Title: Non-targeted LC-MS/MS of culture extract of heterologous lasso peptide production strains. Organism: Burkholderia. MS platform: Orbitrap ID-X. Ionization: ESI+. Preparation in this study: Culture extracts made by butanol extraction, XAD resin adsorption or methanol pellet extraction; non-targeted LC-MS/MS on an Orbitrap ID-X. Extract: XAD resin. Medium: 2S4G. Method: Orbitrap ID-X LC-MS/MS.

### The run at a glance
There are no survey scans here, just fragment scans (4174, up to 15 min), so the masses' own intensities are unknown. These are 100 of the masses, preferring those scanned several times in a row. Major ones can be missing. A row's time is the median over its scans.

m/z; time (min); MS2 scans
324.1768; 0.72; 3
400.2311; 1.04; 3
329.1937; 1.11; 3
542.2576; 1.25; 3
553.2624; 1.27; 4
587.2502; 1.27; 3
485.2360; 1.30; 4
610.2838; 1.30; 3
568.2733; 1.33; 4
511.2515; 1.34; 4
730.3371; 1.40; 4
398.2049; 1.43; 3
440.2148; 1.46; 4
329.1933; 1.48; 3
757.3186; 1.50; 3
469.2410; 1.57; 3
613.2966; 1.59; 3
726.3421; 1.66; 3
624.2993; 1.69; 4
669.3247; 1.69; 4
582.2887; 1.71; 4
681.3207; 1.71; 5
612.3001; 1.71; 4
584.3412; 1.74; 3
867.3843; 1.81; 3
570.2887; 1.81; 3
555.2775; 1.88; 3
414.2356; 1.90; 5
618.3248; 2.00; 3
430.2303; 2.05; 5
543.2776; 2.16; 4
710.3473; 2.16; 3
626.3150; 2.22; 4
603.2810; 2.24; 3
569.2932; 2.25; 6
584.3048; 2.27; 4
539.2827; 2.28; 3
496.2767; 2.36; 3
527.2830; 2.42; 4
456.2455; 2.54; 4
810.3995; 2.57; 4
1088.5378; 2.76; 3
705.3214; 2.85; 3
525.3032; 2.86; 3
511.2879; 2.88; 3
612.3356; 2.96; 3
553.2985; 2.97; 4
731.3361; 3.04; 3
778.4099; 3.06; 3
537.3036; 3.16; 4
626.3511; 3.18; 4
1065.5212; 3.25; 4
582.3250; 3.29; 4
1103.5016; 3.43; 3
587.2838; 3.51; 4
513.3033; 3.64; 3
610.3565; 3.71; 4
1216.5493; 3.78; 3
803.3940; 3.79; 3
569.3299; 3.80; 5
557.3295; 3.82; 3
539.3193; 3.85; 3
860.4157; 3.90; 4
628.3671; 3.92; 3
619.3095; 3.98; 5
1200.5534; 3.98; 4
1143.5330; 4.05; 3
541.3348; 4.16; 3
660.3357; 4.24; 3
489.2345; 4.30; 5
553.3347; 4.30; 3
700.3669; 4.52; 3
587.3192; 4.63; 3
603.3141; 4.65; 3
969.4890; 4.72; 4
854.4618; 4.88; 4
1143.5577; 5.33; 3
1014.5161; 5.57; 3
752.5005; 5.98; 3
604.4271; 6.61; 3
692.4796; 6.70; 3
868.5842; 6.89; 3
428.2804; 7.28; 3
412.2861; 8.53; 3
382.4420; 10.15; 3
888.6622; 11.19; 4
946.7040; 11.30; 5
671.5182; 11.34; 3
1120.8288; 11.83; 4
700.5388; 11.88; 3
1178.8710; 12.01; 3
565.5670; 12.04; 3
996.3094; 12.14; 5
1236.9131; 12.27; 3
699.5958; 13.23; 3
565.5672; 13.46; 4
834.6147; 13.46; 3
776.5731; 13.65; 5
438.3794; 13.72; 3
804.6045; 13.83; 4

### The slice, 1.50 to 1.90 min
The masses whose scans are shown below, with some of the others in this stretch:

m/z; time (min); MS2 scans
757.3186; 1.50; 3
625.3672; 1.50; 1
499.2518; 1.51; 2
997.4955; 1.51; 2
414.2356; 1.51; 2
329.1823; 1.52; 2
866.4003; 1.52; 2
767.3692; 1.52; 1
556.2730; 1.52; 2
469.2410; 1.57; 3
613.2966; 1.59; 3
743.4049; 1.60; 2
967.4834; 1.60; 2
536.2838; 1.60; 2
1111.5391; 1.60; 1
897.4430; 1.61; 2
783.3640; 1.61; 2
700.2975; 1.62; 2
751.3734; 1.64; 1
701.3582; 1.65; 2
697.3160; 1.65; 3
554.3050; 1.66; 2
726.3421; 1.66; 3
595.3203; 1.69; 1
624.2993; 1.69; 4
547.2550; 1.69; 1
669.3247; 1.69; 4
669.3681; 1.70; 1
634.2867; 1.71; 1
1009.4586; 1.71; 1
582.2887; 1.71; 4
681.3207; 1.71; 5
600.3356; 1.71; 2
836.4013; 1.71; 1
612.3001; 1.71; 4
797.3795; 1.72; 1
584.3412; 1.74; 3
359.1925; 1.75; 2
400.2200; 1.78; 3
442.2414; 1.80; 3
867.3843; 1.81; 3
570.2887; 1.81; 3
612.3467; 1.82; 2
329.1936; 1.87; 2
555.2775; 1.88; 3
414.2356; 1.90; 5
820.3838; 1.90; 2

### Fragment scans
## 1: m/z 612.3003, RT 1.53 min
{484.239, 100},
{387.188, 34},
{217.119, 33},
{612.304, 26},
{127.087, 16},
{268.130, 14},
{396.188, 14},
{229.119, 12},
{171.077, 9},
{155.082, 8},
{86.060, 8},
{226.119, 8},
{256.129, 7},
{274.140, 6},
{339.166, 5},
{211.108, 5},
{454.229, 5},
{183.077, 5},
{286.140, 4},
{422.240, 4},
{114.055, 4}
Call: Low-mass fragments fit 171.077 C7H11N2O3+, 86.060 C4H8NO+. Tentative formulas, best first: C26H42N7O10+, score 0.08. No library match.

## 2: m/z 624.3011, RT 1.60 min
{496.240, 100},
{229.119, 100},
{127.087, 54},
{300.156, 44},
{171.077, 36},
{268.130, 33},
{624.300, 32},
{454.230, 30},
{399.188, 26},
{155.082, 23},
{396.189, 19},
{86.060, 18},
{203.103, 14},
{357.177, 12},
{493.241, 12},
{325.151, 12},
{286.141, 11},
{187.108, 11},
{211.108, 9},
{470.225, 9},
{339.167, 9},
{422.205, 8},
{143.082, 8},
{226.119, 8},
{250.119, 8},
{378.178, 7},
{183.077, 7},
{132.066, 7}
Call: Likely formula C27H41N7O10 ([M+H]+, ion C27H42N7O10+).
Assigned peaks: 624.300 C27H42N7O10+ (precursor); 496.240 C22H34N5O8+; 493.241 C22H33N6O7+; 470.225 C20H32N5O8+; 454.230 C20H32N5O7+; 422.205 C19H28N5O6+; 399.188 C17H27N4O7+; 396.189 C17H26N5O6+; 378.178 C17H24N5O5+; 339.167 C15H23N4O5+; 325.151 C14H21N4O5+; 250.119 C12H16N3O3+; 229.119 C10H17N2O4+; 226.119 C10H16N3O3+; 211.108 C10H15N2O3+; 203.103 C8H15N2O4+; 187.108 C8H15N2O3+; 183.077 C8H11N2O3+; 171.077 C7H11N2O3+; 143.082 C6H11N2O2+; 132.066 C5H10NO3+; 86.060 C4H8NO+

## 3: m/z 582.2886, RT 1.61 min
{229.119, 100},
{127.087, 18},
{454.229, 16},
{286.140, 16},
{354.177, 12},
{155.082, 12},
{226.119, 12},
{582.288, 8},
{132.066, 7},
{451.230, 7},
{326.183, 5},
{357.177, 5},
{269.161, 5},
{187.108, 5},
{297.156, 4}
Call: Ion formula probably C25H40N7O9+. This ion alone may not settle the call.
Assigned peaks: 582.288 C25H40N7O9+ (precursor); 454.229 C20H32N5O7+; 451.230 C20H31N6O6+; 357.177 C15H25N4O6+; 297.156 C13H21N4O4+; 269.161 C12H21N4O3+; 229.119 C10H17N2O4+; 226.119 C10H16N3O3+; 187.108 C8H15N2O3+; 132.066 C5H10NO3+

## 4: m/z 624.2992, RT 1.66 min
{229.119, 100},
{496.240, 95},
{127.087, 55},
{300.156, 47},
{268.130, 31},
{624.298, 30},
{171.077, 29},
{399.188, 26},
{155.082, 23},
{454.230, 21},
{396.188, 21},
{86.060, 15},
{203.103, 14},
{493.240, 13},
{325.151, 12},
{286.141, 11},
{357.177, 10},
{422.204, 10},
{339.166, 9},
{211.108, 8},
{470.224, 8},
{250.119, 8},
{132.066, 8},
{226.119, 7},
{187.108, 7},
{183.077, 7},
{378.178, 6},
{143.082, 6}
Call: Likely formula C27H41N7O10 ([M+H]+, ion C27H42N7O10+).
Assigned peaks: 624.298 C27H42N7O10+ (precursor); 496.240 C22H34N5O8+; 493.240 C22H33N6O7+; 470.224 C20H32N5O8+; 454.230 C20H32N5O7+; 422.204 C19H28N5O6+; 399.188 C17H27N4O7+; 325.151 C14H21N4O5+; 250.119 C12H16N3O3+; 229.119 C10H17N2O4+; 226.119 C10H16N3O3+; 211.108 C10H15N2O3+; 203.103 C8H15N2O4+; 187.108 C8H15N2O3+; 183.077 C8H11N2O3+; 171.077 C7H11N2O3+; 143.082 C6H11N2O2+; 132.066 C5H10NO3+; 86.060 C4H8NO+

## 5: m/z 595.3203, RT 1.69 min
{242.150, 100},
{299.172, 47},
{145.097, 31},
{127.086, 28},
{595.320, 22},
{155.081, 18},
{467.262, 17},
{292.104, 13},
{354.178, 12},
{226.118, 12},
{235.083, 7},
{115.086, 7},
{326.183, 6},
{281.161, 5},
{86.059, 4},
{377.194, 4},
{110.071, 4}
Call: Ion formula probably C26H43N8O8+.
Assigned peaks: 595.320 C26H43N8O8+ (precursor); 467.262 C21H35N6O6+; 377.194 C17H25N6O4+; 354.178 C15H24N5O5+; 326.183 C14H24N5O4+; 292.104 C12H14N5O4+; 281.161 C13H21N4O3+; 242.150 C11H20N3O3+; 235.083 C10H11N4O3+; 226.118 C10H16N3O3+; 145.097 C6H13N2O2+; 115.086 C5H11N2O+; 110.071 C5H8N3+; 86.059 C4H8NO+

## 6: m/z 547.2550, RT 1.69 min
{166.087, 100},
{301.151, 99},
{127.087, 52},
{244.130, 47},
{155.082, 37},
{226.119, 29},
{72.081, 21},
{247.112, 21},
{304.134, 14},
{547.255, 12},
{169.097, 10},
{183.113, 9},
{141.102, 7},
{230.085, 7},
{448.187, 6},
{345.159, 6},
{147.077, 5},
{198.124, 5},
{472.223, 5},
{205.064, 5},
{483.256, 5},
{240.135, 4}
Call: Low-mass fragments fit 169.097 C8H13N2O2+, 147.077 C5H11N2O3+, 141.102 C7H13N2O+, 72.081 C4H10N+. Formula: undetermined. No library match.

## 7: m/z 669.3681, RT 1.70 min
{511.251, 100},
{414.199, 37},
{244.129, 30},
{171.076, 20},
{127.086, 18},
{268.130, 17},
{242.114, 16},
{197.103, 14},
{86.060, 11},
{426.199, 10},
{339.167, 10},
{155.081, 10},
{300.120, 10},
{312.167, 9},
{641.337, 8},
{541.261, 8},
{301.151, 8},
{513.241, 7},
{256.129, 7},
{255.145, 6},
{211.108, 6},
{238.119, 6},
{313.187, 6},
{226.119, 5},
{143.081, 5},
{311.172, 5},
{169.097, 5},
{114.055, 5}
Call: Low-mass fragments fit 171.076 C7H11N2O3+, 169.097 C8H13N2O2+, 143.081 C6H11N2O2+, 86.060 C4H8NO+. Formula: undetermined. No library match.

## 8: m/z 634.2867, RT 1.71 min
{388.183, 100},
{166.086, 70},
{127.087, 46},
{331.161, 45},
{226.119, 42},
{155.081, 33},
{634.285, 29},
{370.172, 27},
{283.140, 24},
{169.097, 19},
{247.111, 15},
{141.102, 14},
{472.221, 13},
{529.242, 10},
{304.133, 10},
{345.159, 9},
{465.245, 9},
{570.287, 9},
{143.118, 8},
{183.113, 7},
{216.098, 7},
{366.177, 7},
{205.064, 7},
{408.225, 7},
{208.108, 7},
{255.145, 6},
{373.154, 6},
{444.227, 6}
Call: Low-mass fragments fit 169.097 C8H13N2O2+, 143.118 C7H15N2O+, 141.102 C7H13N2O+. Formula: undetermined. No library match.

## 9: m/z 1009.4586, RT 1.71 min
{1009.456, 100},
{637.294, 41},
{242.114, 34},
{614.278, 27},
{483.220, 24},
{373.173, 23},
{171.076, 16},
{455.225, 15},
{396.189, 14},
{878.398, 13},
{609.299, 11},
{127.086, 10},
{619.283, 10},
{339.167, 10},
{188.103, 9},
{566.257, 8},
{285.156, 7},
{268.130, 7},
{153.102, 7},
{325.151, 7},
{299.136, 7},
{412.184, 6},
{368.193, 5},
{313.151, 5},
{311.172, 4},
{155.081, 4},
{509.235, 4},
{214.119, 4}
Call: Low-mass fragments fit 171.076 C7H11N2O3+, 153.102 C8H13N2O+. Formula: undetermined. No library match.

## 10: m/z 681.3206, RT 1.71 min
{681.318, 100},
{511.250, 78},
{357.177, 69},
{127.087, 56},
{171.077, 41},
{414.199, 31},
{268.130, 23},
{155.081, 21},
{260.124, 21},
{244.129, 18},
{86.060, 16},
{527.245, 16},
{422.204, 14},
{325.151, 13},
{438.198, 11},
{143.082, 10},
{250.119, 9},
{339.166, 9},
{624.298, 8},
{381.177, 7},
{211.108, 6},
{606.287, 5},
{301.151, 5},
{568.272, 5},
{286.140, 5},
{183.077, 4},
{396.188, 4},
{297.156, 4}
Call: Likely formula C29H44N8O11 ([M+H]+, ion C29H45N8O11+).
Assigned peaks: 681.318 C29H45N8O11+ (precursor); 624.298 C27H42N7O10+ (C2H3NO lost); 606.287 C27H40N7O9+ (C2H5NO2 lost); 568.272 C24H38N7O9+; 527.245 C22H35N6O9+; 511.250 C22H35N6O8+; 260.124 C10H18N3O5+; 250.119 C12H16N3O3+; 244.129 C10H18N3O4+; 211.108 C10H15N2O3+; 183.077 C8H11N2O3+; 171.077 C7H11N2O3+; 143.082 C6H11N2O2+; 86.060 C4H8NO+

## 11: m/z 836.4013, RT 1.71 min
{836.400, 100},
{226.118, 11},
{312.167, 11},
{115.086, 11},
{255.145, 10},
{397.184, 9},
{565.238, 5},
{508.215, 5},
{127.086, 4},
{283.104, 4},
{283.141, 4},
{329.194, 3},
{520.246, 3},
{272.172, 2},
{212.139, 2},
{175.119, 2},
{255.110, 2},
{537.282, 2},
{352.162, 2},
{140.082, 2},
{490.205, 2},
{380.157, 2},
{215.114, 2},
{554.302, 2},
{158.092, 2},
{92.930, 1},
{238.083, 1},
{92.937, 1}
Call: Low-mass fragments fit 158.092 C6H12N3O2+, 140.082 C6H10N3O+, 115.086 C5H11N2O+. Formula: undetermined. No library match.

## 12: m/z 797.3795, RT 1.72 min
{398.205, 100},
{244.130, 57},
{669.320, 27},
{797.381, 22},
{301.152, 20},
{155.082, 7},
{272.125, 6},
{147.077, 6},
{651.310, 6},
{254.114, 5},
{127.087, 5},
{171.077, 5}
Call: Likely formula C33H52N10O13 ([M+H]+, ion C33H53N10O13+).
Assigned peaks: 797.381 C33H53N10O13+ (precursor); 669.320 C28H45N8O11+; 171.077 C7H11N2O3+; 147.077 C5H11N2O3+

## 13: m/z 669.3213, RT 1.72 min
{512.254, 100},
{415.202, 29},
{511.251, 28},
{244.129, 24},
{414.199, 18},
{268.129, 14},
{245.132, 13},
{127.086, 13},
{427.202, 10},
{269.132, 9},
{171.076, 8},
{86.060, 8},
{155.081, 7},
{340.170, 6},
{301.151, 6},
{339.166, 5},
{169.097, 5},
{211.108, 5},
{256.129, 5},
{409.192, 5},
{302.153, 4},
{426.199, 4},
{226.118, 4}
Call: Low-mass fragments fit 171.076 C7H11N2O3+, 86.060 C4H8NO+. Formula: undetermined. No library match.

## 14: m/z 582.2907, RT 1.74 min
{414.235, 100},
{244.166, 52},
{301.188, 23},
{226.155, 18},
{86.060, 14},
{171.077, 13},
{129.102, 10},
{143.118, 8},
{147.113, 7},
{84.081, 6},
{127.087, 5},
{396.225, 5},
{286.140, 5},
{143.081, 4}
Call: Likely formula C25H39N7O9 ([M+H]+, ion C25H40N7O9+). This scan alone may not settle the call.
Assigned peaks: 414.235 C18H32N5O6+; 396.225 C18H30N5O5+; 301.188 C13H25N4O4+; 244.166 C11H22N3O3+; 226.155 C11H20N3O2+; 171.077 C7H11N2O3+; 147.113 C6H15N2O2+; 143.118 C7H15N2O+; 143.081 C6H11N2O2+; 129.102 C6H13N2O+; 86.060 C4H8NO+; 84.081 C5H10N+

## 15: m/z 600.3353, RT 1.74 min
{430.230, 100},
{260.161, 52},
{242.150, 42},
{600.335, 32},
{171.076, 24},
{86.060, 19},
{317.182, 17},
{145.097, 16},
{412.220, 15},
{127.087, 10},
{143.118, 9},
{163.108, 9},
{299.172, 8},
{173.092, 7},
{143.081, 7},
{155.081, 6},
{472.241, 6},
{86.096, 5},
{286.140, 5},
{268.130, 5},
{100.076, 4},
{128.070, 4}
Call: Low-mass fragments fit 173.092 C7H13N2O3+, 171.076 C7H11N2O3+, 163.108 C6H15N2O3+, 145.097 C6H13N2O2+, 143.118 C7H15N2O+, 143.081 C6H11N2O2+, 86.096 C5H12N+, 86.060 C4H8NO+. Formula: undetermined. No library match.

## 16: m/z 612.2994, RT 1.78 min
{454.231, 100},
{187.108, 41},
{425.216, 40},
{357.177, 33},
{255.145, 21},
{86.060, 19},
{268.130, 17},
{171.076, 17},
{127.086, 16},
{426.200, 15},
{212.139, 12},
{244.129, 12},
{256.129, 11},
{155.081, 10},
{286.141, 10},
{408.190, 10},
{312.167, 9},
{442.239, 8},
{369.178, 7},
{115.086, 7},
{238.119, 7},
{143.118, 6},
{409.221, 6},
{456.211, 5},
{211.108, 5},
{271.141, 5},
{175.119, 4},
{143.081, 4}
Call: Likely formula C26H41N7O10 ([M+H]+, ion C26H42N7O10+).
Assigned peaks: 442.239 C17H36N3O10+; 409.221 C18H29N6O5+; 369.178 C16H25N4O6+; 357.177 C15H25N4O6+; 312.167 C13H22N5O4+; 271.141 C11H19N4O4+; 256.129 C11H18N3O4+; 255.145 C11H19N4O3+; 244.129 C10H18N3O4+; 238.119 C11H16N3O3+; 212.139 C10H18N3O2+; 211.108 C10H15N2O3+; 187.108 C8H15N2O3+; 175.119 C6H15N4O2+; 171.076 C7H11N2O3+; 143.118 C7H15N2O+; 143.081 C6H11N2O2+; 115.086 C5H11N2O+; 86.060 C4H8NO+

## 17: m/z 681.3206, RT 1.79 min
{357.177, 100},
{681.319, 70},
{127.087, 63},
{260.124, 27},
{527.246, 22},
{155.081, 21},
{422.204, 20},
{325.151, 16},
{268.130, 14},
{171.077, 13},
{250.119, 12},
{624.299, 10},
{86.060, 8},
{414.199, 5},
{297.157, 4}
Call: Likely formula C29H44N8O11 ([M+H]+, ion C29H45N8O11+).
Assigned peaks: 681.319 C29H45N8O11+ (precursor); 624.299 C27H42N7O10+ (C2H3NO lost); 527.246 C22H35N6O9+; 422.204 C19H28N5O6+; 414.199 C17H28N5O7+; 250.119 C12H16N3O3+; 171.077 C7H11N2O3+; 86.060 C4H8NO+
Structure candidates for C29H44N8O11 [M+H]+, most likely first: CC(NC(=O)CNC(=O)C1CC(O)CN1C(=O)C1CCCN1C(=O)CNC(=O)C1CC(O)CN1C(=O)C1CCCN1C(=O)CN)C(=O)O (in silico) (16%); other (84%)

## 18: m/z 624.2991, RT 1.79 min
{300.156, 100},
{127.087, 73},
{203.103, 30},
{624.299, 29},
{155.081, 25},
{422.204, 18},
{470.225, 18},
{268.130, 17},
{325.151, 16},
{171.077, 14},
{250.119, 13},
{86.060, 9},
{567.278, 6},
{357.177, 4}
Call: Likely formula C27H41N7O10 ([M+H]+, ion C27H42N7O10+). This scan alone may not settle the call.
Assigned peaks: 624.299 C27H42N7O10+ (precursor); 567.278 C25H39N6O9+ (C2H3NO lost); 470.225 C20H32N5O8+; 422.204 C19H28N5O6+; 325.151 C14H21N4O5+; 250.119 C12H16N3O3+; 203.103 C8H15N2O4+; 171.077 C7H11N2O3+; 86.060 C4H8NO+

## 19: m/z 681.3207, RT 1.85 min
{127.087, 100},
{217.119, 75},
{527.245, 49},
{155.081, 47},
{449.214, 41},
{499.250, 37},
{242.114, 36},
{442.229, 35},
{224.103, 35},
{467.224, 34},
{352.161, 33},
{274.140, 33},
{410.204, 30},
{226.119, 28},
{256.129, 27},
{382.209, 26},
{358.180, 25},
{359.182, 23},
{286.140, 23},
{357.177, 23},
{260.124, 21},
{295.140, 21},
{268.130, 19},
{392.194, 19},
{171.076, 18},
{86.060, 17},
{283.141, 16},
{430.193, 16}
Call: Likely formula C29H44N8O11 ([M+H]+, ion C29H45N8O11+). This scan alone may not settle the call.
Assigned peaks: 527.245 C22H35N6O9+; 499.250 C21H35N6O8+; 430.193 C17H28N5O8+; 392.194 C18H26N5O5+; 382.209 C17H28N5O5+; 358.180 C24H24NO2+; 260.124 C10H18N3O5+; 256.129 C11H18N3O4+; 242.114 C10H16N3O4+; 226.119 C10H16N3O3+; 224.103 C10H14N3O3+; 217.119 C9H17N2O4+; 171.076 C7H11N2O3+; 86.060 C4H8NO+
Structure candidates for C29H44N8O11 [M+H]+, most likely first: CC(NC(=O)CNC(=O)C1CC(O)CN1C(=O)C1CCCN1C(=O)CNC(=O)C1CC(O)CN1C(=O)C1CCCN1C(=O)CN)C(=O)O (in silico) (13%); other (87%)

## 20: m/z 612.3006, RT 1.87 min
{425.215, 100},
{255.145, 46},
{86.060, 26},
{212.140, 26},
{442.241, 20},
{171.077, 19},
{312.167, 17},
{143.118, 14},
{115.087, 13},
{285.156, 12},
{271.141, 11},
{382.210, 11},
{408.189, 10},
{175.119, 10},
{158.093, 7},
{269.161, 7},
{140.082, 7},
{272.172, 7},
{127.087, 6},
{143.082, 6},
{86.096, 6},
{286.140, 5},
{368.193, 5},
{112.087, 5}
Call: Likely formula C26H41N7O10 ([M+H]+, ion C26H42N7O10+). This scan alone may not settle the call.
Assigned peaks: 425.215 C18H29N6O6+; 408.189 C18H26N5O6+; 382.210 C17H28N5O5+; 312.167 C13H22N5O4+; 285.156 C12H21N4O4+; 272.172 C11H22N5O3+; 271.141 C11H19N4O4+; 269.161 C12H21N4O3+; 255.145 C11H19N4O3+; 212.140 C10H18N3O2+; 175.119 C6H15N4O2+; 171.077 C7H11N2O3+; 158.093 C6H12N3O2+; 143.118 C7H15N2O+; 143.082 C6H11N2O2+; 140.082 C6H10N3O+; 115.087 C5H11N2O+; 112.087 C5H10N3+; 86.096 C5H12N+; 86.060 C4H8NO+

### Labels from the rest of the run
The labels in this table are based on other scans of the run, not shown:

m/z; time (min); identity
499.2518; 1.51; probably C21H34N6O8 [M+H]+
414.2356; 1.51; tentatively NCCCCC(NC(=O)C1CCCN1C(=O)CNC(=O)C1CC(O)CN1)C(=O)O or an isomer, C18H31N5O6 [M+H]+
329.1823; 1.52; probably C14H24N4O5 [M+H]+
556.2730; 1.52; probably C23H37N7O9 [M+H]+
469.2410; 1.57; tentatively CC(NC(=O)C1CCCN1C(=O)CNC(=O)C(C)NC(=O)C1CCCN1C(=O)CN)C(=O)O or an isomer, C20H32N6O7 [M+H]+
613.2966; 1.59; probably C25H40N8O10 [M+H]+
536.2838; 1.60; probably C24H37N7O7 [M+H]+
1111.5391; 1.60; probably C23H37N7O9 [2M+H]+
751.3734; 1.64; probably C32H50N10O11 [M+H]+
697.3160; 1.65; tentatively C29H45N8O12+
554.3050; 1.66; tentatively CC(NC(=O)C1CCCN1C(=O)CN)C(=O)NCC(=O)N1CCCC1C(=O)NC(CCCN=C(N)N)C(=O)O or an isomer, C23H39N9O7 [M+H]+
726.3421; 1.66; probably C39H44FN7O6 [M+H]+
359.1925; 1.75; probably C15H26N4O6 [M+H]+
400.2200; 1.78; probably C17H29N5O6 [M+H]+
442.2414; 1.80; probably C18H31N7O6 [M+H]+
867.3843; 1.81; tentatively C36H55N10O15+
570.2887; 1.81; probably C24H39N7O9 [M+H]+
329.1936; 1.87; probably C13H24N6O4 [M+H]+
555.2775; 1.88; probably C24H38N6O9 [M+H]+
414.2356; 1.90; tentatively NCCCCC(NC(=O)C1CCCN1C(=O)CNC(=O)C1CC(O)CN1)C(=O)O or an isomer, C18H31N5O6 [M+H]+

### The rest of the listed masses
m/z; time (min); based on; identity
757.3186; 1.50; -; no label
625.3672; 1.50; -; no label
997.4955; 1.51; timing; probably [2M+H]+ of the molecule that gives 499.2518 (C21H34N6O8)
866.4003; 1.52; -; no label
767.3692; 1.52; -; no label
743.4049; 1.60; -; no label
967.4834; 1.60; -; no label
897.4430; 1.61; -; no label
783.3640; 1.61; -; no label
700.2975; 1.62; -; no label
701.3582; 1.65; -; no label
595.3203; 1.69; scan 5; tentatively C26H43N8O8+
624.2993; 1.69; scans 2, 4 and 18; probably C27H41N7O10 [M+H]+
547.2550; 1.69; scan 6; no label
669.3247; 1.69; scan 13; no label
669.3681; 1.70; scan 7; no label
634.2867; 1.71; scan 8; no label
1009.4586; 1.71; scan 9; no label
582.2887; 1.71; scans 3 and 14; probably C25H39N7O9 [M+H]+
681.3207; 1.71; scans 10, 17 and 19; probably C29H44N8O11 [M+H]+
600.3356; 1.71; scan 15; no label
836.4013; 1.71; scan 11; no label
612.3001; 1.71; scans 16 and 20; probably C26H41N7O10 [M+H]+
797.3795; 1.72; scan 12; probably C33H52N10O13 [M+H]+
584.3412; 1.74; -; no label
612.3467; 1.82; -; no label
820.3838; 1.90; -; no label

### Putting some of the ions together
- At 1.51 min, 2 masses probably come from one molecule, C21H34N6O8: 499.2518 [M+H]+ and 997.4955 [2M+H]+.